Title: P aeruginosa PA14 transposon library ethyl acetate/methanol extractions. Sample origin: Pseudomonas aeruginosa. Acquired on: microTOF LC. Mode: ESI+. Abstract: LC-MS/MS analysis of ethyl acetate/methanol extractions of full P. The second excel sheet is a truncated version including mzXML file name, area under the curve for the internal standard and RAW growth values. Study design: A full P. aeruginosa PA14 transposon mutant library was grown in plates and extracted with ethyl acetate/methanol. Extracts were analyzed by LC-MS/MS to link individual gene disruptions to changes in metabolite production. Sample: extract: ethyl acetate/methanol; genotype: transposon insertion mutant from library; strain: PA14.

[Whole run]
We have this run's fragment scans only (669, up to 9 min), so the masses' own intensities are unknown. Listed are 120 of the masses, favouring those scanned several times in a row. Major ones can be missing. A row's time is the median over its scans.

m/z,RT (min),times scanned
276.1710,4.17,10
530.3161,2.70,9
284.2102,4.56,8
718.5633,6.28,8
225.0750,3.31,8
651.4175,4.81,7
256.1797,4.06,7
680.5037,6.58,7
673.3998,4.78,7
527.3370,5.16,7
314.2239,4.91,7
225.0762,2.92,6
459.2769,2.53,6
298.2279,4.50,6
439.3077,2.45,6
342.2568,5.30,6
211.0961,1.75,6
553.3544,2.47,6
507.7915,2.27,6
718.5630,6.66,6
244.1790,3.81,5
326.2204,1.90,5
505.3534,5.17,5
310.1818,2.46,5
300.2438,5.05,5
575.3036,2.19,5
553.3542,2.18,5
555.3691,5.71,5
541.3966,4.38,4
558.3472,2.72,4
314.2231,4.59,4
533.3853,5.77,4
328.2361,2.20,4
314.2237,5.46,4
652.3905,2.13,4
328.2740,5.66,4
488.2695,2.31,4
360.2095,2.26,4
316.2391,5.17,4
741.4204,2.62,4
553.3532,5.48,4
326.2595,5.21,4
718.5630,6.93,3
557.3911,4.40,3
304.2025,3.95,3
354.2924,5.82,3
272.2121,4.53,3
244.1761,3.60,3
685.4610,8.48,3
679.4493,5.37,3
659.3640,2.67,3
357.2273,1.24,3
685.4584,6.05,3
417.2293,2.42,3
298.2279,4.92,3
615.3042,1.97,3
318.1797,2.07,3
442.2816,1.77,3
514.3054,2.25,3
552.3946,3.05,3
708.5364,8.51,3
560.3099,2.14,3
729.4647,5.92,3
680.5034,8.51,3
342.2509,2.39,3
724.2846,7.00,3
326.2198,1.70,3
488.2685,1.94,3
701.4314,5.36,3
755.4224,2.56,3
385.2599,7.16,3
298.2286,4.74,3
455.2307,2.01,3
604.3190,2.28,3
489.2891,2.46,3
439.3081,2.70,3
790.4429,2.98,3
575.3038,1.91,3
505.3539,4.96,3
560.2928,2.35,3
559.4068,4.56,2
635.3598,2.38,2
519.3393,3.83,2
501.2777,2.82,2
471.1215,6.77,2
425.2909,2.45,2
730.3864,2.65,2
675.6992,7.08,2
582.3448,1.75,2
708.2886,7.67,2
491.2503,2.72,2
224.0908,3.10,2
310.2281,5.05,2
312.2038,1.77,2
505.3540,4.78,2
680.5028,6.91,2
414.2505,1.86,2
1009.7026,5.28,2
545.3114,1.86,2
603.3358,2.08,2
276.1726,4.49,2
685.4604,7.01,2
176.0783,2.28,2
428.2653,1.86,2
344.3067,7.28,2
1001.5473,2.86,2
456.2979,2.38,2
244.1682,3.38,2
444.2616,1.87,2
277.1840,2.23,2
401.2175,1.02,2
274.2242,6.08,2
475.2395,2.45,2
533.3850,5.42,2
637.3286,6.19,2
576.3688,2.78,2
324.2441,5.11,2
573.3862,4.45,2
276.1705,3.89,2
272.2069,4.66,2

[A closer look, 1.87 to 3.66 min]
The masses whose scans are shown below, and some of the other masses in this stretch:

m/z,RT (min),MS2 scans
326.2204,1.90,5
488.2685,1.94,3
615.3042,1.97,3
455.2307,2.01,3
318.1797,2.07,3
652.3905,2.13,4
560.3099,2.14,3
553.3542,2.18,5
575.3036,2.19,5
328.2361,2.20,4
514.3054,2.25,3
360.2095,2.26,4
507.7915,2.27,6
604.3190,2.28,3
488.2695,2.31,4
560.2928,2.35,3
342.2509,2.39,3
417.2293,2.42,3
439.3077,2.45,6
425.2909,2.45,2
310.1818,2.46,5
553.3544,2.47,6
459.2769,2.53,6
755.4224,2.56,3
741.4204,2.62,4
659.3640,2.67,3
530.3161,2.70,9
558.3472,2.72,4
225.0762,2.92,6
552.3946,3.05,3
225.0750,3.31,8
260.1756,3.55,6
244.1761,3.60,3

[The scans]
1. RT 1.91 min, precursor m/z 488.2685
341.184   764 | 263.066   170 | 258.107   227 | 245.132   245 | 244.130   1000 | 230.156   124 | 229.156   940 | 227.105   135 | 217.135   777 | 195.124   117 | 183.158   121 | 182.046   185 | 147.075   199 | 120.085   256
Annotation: Ion formula probably C21H38N5O8+. The call may need more than this one scan.
Fragment ions: 217.135: C13H17N2O+; 230.156: C15H20NO+; 244.130: C10H18N3O4+; 263.066: C12H11N2O5+

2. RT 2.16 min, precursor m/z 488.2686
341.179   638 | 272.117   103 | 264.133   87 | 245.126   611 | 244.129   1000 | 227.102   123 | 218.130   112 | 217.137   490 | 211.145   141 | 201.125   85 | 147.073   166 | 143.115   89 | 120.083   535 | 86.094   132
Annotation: Ion formula probably C21H38N5O8+. The call may need more than this one scan.
Fragment ions: 211.145: C11H19N2O2+; 227.102: C10H15N2O4+; 244.129: C10H18N3O4+; 272.117: C6H18N5O7+

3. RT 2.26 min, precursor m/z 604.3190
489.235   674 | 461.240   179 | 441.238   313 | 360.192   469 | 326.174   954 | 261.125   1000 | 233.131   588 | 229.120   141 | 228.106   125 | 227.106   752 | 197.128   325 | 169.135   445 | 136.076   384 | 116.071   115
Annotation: [M+H]+ of C29H42N6O8; probably CC(C)C(N)C(=O)N1CCCC1C(=O)NC(Cc1ccc(O)cc1)C(=O)N1CCCC1C(=O)NC(CCC(N)=O)C(=O)O or a near isomer. Likely class: Polypeptides. What was isolated is the M+1 isotope of that ion.

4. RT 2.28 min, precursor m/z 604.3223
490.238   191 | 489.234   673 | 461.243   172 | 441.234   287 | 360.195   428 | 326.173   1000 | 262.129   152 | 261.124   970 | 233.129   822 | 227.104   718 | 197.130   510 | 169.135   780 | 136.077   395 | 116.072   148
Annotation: [M+H]+ of C29H42N6O8; a weak lead is CC(C)C(N)C(=O)N1CCCC1C(=O)NC(Cc1ccc(O)cc1)C(=O)N1CCCC1C(=O)NC(CCC(N)=O)C(=O)O or something close to it. What was isolated is the M+1 isotope of that ion.

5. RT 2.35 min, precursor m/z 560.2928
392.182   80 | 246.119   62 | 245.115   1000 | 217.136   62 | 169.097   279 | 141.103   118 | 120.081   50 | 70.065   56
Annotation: C24H42N5O10+; most likely C24H41N5O10 as [M+H]+. No structure assigned. This scan alone may not settle the call.
Fragment ions: 70.065: C4H8N+; 120.081: C8H10N+; 141.103: C7H13N2O+; 169.097: C8H13N2O2+; 217.136: C13H17N2O+
Chance of each structure for C24H41N5O10 [M+H]+: CCC(C)C(NC(=O)C(CCC(=O)O)NC(=O)C(N)C(C)O)C(=O)N1CCCC1C(=O)NC(C(=O)O)C(C)O (in silico), p=9%; CC(C)CC(NC(=O)C(CCC(=O)O)NC(=O)C(N)C(C)O)C(=O)N1CCCC1C(=O)NC(C(=O)O)C(C)O (in silico), p=5%; other, p=86%

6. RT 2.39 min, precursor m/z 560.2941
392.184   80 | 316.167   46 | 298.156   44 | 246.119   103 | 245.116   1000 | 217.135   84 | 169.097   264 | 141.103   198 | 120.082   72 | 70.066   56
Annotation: C24H42N5O10+; most likely C24H41N5O10 as [M+H]+. No structure assigned. This scan alone may not settle the call.
Fragment ions: 70.066: C4H8N+; 120.082: C8H10N+; 141.103: C7H13N2O+; 169.097: C8H13N2O2+; 217.135: C13H17N2O+
Chance of each structure for C24H41N5O10 [M+H]+: CCC(C)C(NC(=O)C(CCC(=O)O)NC(=O)C(N)C(C)O)C(=O)N1CCCC1C(=O)NC(C(=O)O)C(C)O (in silico), p=10%; CC(C)CC(NC(=O)C(CCC(=O)O)NC(=O)C(N)C(C)O)C(=O)N1CCCC1C(=O)NC(C(=O)O)C(C)O (in silico), p=6%; other, p=84%

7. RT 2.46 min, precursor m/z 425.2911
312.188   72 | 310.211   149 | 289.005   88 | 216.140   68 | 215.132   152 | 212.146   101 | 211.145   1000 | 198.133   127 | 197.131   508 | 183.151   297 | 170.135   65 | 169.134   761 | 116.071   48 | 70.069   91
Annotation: Ion formula probably C24H41O6+. The call may need more than this one scan. Some main peaks are unassigned, so the spectrum may be mixed.

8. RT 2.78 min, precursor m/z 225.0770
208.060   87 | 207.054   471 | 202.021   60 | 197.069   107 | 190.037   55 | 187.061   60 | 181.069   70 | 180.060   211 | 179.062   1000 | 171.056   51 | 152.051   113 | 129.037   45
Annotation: Ion formula probably C12H9N4O+.

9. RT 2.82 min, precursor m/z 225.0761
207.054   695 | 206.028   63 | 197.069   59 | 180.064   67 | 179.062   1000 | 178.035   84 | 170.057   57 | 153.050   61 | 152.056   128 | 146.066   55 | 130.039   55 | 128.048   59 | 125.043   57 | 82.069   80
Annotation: Ion formula probably C12H9N4O+.

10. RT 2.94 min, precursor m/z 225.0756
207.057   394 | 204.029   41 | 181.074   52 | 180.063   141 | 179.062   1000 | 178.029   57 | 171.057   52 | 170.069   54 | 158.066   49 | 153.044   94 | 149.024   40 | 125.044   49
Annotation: Ion formula probably C12H9N4O+.

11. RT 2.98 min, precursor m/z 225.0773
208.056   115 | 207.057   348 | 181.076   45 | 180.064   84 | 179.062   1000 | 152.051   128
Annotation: Ion formula probably C12H9N4O+. Some main peaks are unassigned, so the spectrum may be mixed.

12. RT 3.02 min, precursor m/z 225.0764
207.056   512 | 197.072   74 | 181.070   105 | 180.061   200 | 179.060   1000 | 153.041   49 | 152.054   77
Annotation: Ion formula probably C12H9N4O+.

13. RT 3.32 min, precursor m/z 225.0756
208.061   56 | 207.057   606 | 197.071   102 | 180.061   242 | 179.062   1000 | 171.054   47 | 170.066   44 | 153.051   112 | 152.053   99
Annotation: Ion formula probably C12H9N4O+. Some main peaks are unassigned, so the spectrum may be mixed.

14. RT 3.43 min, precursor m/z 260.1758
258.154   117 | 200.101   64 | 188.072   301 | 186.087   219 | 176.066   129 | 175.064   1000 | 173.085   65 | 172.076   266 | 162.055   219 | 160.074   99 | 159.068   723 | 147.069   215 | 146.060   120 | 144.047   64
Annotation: Likely calcium adduct ion: CaC15H26N+.

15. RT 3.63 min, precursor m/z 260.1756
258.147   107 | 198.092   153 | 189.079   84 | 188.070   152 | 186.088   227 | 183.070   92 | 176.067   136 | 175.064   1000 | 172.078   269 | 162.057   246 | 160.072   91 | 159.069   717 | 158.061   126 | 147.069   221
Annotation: Likely calcium adduct ion: CaC15H26N+.

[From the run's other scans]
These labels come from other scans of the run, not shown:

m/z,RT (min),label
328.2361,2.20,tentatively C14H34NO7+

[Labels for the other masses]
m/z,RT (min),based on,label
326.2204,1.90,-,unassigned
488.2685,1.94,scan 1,tentatively C21H38N5O8+
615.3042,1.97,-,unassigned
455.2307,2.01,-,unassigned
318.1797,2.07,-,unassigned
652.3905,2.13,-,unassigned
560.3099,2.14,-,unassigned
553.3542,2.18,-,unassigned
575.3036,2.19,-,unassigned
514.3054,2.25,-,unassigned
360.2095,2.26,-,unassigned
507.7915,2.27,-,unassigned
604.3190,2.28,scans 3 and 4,perhaps an isotope peak of C29H43N6O8+
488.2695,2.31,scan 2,tentatively C21H38N5O8+
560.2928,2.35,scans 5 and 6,probably C24H41N5O10 [M+H]+
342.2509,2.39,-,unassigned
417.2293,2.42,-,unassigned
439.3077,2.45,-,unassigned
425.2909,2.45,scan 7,tentatively C24H41O6+ (the spectrum may be mixed)
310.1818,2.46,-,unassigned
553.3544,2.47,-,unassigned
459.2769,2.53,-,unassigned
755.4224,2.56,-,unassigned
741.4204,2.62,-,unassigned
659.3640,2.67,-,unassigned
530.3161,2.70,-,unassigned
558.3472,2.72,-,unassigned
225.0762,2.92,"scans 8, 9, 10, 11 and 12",tentatively C12H9N4O+
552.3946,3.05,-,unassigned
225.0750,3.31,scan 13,tentatively C12H9N4O+ (the spectrum may be mixed)
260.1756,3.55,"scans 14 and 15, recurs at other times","probably a calcium adduct ion (perhaps background, or a peak's tail)"
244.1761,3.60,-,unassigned